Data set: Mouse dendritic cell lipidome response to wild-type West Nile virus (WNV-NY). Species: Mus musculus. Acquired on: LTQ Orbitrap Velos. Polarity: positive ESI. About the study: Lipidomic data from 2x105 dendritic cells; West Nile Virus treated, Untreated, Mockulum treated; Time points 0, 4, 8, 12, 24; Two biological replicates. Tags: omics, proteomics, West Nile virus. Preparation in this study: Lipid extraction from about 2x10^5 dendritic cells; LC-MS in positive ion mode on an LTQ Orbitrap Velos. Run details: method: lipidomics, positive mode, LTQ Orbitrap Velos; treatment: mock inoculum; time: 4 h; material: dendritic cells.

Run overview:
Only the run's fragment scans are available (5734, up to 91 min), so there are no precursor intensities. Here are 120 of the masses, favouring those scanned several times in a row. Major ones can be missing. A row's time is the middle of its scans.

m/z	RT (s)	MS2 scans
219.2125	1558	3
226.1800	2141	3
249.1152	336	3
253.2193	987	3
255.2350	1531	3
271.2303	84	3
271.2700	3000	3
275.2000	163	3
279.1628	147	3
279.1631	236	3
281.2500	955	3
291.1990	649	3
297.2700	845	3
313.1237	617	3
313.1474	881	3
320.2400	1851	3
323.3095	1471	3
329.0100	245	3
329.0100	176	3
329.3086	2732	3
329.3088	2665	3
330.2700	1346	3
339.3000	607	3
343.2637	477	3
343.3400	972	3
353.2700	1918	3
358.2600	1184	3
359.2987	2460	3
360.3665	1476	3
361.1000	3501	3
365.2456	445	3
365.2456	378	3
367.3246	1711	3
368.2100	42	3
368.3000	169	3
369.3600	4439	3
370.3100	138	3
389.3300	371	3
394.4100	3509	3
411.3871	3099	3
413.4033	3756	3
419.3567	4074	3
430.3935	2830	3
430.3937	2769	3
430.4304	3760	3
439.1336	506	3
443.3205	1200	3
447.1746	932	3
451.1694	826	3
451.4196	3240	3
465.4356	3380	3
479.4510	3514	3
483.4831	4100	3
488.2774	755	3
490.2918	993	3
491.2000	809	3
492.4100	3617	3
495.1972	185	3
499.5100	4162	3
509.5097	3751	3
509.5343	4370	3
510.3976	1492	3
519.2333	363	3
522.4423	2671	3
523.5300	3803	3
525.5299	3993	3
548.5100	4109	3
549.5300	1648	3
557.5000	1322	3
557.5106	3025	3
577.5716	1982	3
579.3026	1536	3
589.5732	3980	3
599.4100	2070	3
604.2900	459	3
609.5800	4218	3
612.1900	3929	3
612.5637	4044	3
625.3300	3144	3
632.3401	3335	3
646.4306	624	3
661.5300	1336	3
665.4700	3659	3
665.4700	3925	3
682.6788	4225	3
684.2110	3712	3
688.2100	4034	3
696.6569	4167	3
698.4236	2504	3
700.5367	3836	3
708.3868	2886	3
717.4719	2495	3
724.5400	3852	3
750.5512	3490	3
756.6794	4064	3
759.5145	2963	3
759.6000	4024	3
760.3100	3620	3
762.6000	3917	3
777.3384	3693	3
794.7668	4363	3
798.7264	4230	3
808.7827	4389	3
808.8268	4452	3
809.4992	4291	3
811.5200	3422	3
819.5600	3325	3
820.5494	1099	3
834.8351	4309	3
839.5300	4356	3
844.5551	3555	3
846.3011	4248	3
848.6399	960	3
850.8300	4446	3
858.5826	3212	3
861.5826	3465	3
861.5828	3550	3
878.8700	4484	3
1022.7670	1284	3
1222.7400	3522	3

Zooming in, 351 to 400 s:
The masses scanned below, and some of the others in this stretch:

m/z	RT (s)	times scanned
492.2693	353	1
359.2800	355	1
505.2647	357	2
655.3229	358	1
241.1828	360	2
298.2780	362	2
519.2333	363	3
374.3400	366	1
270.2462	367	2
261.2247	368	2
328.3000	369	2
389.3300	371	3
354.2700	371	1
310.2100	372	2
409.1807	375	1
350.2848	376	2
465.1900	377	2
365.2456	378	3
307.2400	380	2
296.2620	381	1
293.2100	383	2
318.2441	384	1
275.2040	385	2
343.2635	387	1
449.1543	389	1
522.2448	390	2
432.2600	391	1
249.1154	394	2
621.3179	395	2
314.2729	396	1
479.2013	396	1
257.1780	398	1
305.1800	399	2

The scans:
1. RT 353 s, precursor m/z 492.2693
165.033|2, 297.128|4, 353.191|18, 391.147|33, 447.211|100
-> Tentative formulas, best first: C32H34N3O2+, score 0.14. Mass differences fit C2H7N to 447.211.

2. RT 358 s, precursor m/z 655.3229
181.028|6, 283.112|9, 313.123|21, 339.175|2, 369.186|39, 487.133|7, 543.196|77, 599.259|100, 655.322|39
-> Tentative formulas, best first: C40H44N2NaO5+, score 0.17. Mass differences fit C4H8 to 599.259.

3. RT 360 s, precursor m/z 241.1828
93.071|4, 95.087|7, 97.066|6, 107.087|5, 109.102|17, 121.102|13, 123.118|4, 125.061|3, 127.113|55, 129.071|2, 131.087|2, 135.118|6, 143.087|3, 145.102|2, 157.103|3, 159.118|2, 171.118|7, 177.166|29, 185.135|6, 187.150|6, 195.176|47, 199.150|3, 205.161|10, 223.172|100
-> Ion C14H25O3+, likely [M+H]+ of C14H24O3; structure open. Estimated probability 0.81.
Peak assignments: 223.172 C14H23O2+ (loss of H2O) | 205.161 C14H21O+ (loss of 2 H2O) | 195.176 C13H23O+ (loss of CH2O2) | 187.150 C14H19+ (loss of 3 H2O) | 177.166 C13H21+ (loss of CH2O2 + H2O) | 171.118 C13H15+ | 135.118 C10H15+ | 127.113 C8H15O+ | 121.102 C9H13+ | 109.102 C8H13+ | 107.087 C8H11+ | 97.066 C6H9O+ | 95.087 C7H11+ | 93.071 C7H9+

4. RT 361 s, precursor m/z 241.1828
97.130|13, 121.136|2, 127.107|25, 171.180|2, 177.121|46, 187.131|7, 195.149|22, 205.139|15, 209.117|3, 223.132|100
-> The ion is C14H25O3+. This scan alone may not settle the call. Much of the strong signal is not assigned to this ion.

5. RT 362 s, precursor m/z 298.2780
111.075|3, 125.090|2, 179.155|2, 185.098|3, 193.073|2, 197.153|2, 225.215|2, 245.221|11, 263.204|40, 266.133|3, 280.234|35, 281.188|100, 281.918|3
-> Best ion formula, uncertain: C18H36NO2+. This scan alone may not settle the call. Much of the strong signal is not assigned to this ion.

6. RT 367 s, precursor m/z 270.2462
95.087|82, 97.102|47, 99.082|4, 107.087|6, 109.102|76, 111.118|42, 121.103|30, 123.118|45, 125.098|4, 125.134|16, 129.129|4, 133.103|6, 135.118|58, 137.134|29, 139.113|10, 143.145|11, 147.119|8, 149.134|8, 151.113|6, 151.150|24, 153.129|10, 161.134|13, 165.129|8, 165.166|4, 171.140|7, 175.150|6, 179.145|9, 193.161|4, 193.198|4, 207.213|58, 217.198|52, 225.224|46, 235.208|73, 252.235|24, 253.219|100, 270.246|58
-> The ion is C16H32NO2+. Estimated probability 0.99.
Peak assignments: 270.246 C16H32NO2+ (precursor) | 253.219 C16H29O2+ (loss of NH3) | 252.235 C16H30NO+ (loss of H2O) | 235.208 C16H27O+ (loss of H2O + NH3) | 225.224 C15H29O+ (loss of CH3NO) | 217.198 C16H25+ (loss of 2 H2O + NH3) | 207.213 C15H27+ (loss of CH5NO2) | 175.150 C13H19+ | 171.140 C10H19O2+ (loss of C6H13N) | 153.129 C10H17O+ | 151.150 C11H19+ | 147.119 C11H15+ | 143.145 C9H19O+ | 139.113 C9H15O+ | 137.134 C10H17+ | 135.118 C10H15+ | 133.103 C10H13+ | 129.129 C8H17O+ | 125.134 C9H17+ | 123.118 C9H15+ | 121.103 C9H13+ | 111.118 C8H15+ | 109.102 C8H13+ | 107.087 C8H11+ | 97.102 C7H13+ | 95.087 C7H11+

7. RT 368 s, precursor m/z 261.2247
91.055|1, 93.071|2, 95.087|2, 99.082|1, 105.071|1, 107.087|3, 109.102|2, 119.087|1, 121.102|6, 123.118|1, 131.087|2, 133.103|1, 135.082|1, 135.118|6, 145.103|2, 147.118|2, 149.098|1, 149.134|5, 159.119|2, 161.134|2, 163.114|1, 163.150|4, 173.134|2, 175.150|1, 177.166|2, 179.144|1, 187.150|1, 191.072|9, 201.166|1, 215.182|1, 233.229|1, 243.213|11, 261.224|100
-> The ion is C18H29O+. Estimated probability 1.00.
Peak assignments: 261.224 C18H29O+ (precursor) | 243.213 C18H27+ (loss of H2O) | 233.229 C17H29+ (loss of CO) | 215.182 C16H23+ (loss of C2H6O) | 201.166 C15H21+ (loss of C3H8O) | 187.150 C14H19+ (loss of C4H10O) | 179.144 C12H19O+ (loss of C6H10) | 177.166 C13H21+ (loss of C5H8O) | 175.150 C13H19+ (loss of C5H10O) | 173.134 C13H17+ (loss of C5H12O) | 163.150 C12H19+ (loss of C6H10O) | 163.114 C11H15O+ (loss of C7H14) | 161.134 C12H17+ | 159.119 C12H15+ | 149.134 C11H17+ | 149.098 C10H13O+ | 147.118 C11H15+ | 145.103 C11H13+ | 135.118 C10H15+ | 135.082 C9H11O+ | 133.103 C10H13+ | 131.087 C10H11+ | 123.118 C9H15+ | 121.102 C9H13+ | 119.087 C9H11+ | 109.102 C8H13+ | 107.087 C8H11+ | 105.071 C8H9+ | 99.082 C6H11O+ | 95.087 C7H11+ | 93.071 C7H9+ | 91.055 C7H7+

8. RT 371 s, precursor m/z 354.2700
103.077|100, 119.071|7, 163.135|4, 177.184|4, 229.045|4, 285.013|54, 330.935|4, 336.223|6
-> Best ion formula, uncertain: C20H36NO4+. Estimated probability 0.53.
Peak assignments: 163.135 C8H19O3+ | 119.071 C5H11O3+ | 103.077 C5H11O2+

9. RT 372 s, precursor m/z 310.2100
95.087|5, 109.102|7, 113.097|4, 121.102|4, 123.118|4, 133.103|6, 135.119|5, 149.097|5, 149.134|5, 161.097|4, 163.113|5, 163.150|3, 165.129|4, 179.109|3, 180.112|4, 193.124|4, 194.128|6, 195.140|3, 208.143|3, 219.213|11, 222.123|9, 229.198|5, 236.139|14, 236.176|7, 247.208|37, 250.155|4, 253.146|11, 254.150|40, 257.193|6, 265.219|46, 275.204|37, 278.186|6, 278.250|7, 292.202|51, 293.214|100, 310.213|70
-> Low-mass fragments fit 109.102 C8H13+, 95.087 C7H11+.

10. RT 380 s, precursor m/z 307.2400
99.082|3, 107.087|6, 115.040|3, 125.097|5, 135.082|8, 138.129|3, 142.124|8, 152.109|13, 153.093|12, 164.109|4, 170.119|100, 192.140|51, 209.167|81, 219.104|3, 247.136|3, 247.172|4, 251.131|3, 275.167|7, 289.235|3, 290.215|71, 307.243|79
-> The ion is C18H31N2O2+. Estimated probability 0.96.
Peak assignments: 307.243 C18H31N2O2+ (precursor) | 290.215 C18H28NO2+ (loss of NH3) | 247.172 C16H23O2+ (loss of C2H8N2) | 209.167 C12H21N2O+ (loss of C6H10O) | 192.140 C12H18NO+ | 170.119 C9H16NO2+ | 164.109 C10H14NO+ | 153.093 C9H13O2+ | 152.109 C9H14NO+ | 142.124 C8H16NO+ | 135.082 C9H11O+ | 125.097 C8H13O+ | 107.087 C8H11+

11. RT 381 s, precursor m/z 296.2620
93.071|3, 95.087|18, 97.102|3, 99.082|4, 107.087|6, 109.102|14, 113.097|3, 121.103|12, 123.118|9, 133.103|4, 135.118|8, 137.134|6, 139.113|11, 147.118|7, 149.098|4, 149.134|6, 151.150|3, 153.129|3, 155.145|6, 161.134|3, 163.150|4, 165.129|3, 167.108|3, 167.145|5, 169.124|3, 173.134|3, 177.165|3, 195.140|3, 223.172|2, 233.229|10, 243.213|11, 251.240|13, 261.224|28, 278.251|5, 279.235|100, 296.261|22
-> The ion is C18H34NO2+. Estimated probability 0.99.
Peak assignments: 296.261 C18H34NO2+ (precursor) | 279.235 C18H31O2+ (loss of NH3) | 278.251 C18H32NO+ (loss of H2O) | 261.224 C18H29O+ (loss of H2O + NH3) | 251.240 C17H31O+ (loss of CH3NO) | 243.213 C18H27+ (loss of 2 H2O + NH3) | 233.229 C17H29+ (loss of CH5NO2) | 167.145 C11H19O+ | 155.145 C10H19O+ | 149.134 C11H17+ | 149.098 C10H13O+ | 147.118 C11H15+ | 139.113 C9H15O+ | 137.134 C10H17+ | 135.118 C10H15+ | 123.118 C9H15+ | 121.103 C9H13+ | 109.102 C8H13+ | 107.087 C8H11+ | 95.087 C7H11+

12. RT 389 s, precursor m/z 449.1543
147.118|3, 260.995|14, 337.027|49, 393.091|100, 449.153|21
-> Best ion formula, uncertain: C19H31O8P2+. This scan alone may not settle the call. Estimated probability 0.69.
Possible structures for C19H30O8P2 [M+H]+ (probability): CC(C)(C)c1ccc(OP2(=O)OCC3(COP(=O)(O)OC3)CO2)c(C(C)(C)C)c1 (0.32) | none of these (0.68)
Peak assignments: 449.153 C19H31O8P2+ (precursor) | 393.091 C15H23O8P2+ (loss of C4H8) | 337.027 C11H15O8P2+ | 260.995 C5H11O8P2+

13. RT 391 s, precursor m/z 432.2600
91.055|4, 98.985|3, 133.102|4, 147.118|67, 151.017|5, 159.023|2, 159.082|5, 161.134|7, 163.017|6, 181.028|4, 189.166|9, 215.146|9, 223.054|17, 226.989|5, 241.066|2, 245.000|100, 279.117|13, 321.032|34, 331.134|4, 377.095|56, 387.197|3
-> Low-mass fragments fit 161.134 C12H17+, 147.118 C11H15+.

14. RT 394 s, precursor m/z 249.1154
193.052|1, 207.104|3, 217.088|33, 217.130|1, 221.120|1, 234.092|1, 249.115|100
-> Best ion formula, uncertain: C14H17O4+. Estimated probability 0.83.
Peak assignments: 249.115 C14H17O4+ (precursor) | 217.088 C13H13O3+ (loss of CH4O) | 207.104 C12H15O3+ (loss of C2H2O)

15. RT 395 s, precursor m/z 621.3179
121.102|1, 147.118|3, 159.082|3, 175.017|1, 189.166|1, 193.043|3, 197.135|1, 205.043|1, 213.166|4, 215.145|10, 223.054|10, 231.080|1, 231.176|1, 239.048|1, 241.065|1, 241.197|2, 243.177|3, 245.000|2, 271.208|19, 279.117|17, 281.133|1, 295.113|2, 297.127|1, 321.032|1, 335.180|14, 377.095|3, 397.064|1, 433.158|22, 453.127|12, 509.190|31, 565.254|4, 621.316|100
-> Ion C33H51O7P2+, likely [M+H]+ of C33H50O7P2; structure open. Estimated probability 0.96. Likely class: Benzene and substituted derivatives.
Peak assignments: 621.316 C33H51O7P2+ (precursor) | 565.254 C29H43O7P2+ (loss of C4H8) | 509.190 C25H35O7P2+ | 453.127 C21H27O7P2+ | 433.158 C19H31O7P2+ | 397.064 C17H19O7P2+ | 377.095 C15H23O7P2+ | 295.113 C15H20O4P+ | 271.208 C19H27O+ | 245.000 C5H11O7P2+ | 243.177 C17H23O+ | 241.197 C18H25+ | 223.054 C11H12O3P+ | 215.145 C15H19O+ | 213.166 C16H21+ | 189.166 C14H21+ | 159.082 C11H11O+ | 147.118 C11H15+

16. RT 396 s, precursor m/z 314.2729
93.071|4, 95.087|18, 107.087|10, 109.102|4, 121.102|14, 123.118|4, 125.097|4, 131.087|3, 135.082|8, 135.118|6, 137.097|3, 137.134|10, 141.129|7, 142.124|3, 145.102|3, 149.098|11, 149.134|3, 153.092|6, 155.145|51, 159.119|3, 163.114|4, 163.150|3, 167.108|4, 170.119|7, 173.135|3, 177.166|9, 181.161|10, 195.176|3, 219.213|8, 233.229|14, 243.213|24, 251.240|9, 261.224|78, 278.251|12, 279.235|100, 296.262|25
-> The ion is C18H36NO3+. Estimated probability 1.00.
Peak assignments: 296.262 C18H34NO2+ (loss of H2O) | 279.235 C18H31O2+ (loss of H2O + NH3) | 278.251 C18H32NO+ (loss of 2 H2O) | 261.224 C18H29O+ (loss of 2 H2O + NH3) | 251.240 C17H31O+ (loss of CH5NO2) | 243.213 C18H27+ | 233.229 C17H29+ | 219.213 C16H27+ | 181.161 C12H21O+ | 170.119 C9H16NO2+ | 167.108 C10H15O2+ | 155.145 C10H19O+ | 153.092 C9H13O2+ | 149.098 C10H13O+ | 141.129 C9H17O+ | 137.134 C10H17+ | 135.118 C10H15+ | 135.082 C9H11O+ | 123.118 C9H15+ | 121.102 C9H13+ | 109.102 C8H13+ | 107.087 C8H11+ | 95.087 C7H11+ | 93.071 C7H9+

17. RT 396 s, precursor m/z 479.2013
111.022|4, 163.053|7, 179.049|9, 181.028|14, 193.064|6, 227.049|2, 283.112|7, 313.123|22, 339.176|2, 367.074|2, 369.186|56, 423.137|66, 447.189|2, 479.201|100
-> Best ion formula, uncertain: C21H37O8P2+. Estimated probability 0.61.
Peak assignments: 479.201 C21H37O8P2+ (precursor) | 423.137 C17H29O8P2+ (loss of C4H8) | 369.186 C19H30O5P+ | 313.123 C15H22O5P+ | 283.112 C14H20O4P+ | 193.064 C7H14O4P+ | 181.028 C5H10O5P+ | 179.049 C6H12O4P+ | 163.053 C6H12O3P+ | 111.022 C2H8O3P+

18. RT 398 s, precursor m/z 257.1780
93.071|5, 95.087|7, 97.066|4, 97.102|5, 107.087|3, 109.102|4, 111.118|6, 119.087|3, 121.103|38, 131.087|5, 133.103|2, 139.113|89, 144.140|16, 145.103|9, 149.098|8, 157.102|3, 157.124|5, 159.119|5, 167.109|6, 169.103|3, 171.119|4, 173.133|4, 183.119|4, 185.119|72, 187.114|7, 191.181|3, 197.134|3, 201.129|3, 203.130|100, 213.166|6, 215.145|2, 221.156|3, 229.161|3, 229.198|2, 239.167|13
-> Ion C14H25O4+, likely [M+H]+ of C14H24O4; structure open. Estimated probability 0.76.
Possible structures for C14H24O4 [M+H]+ (probability): 1,6-Dioxacyclohexadecane-7,16-dione, O=C1CCCCCCCCC(=O)OCCCCO1 (0.07) | 2,3-dimethyl-1,4-dioxacyclotetradecane-5,14-dione, CC1OC(=O)CCCCCCCCC(=O)OC1C (0.03) | none of these (0.90)
Peak assignments: 239.167 C14H23O3+ (loss of H2O) | 203.130 C10H19O4+ (loss of C4H6) | 187.114 C13H15O+ | 185.119 C10H17O3+ (loss of C4H8O) | 171.119 C13H15+ | 167.109 C10H15O2+ (loss of C4H10O2) | 159.119 C12H15+ | 157.124 C9H17O2+ | 145.103 C11H13+ | 139.113 C9H15O+ | 131.087 C10H11+ | 121.103 C9H13+ | 111.118 C8H15+ | 109.102 C8H13+ | 97.102 C7H13+ | 97.066 C6H9O+ | 95.087 C7H11+ | 93.071 C7H9+

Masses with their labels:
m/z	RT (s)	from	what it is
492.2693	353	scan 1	unlabelled
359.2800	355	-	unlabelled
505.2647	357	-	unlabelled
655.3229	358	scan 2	unlabelled
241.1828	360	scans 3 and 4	probably C14H24O3 [M+H]+
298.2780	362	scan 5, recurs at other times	tentatively C18H36NO2+ (the spectrum may be mixed) (perhaps background, or a peak's tail)
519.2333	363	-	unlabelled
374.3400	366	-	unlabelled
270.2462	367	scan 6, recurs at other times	C16H32NO2+ (perhaps background, or a peak's tail)
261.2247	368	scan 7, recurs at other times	C18H29O+ (perhaps background, or a peak's tail)
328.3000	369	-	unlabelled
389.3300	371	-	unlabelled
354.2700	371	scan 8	tentatively C20H36NO4+
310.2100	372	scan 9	unlabelled
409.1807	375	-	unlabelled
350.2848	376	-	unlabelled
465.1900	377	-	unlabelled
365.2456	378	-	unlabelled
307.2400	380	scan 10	C18H31N2O2+
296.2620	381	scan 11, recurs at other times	C18H34NO2+ (perhaps background, or a peak's tail)
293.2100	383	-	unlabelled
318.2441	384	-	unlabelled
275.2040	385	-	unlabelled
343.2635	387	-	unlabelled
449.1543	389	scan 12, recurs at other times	tentatively C19H31O8P2+ (perhaps background, or a peak's tail)
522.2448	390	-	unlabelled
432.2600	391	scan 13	unlabelled
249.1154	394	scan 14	tentatively C14H17O4+
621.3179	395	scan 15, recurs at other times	probably C33H50O7P2 [M+H]+ (perhaps background, or a peak's tail)
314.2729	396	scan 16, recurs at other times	C18H36NO3+ (perhaps background, or a peak's tail)
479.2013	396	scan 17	tentatively C21H37O8P2+
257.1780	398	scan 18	probably C14H24O4 [M+H]+
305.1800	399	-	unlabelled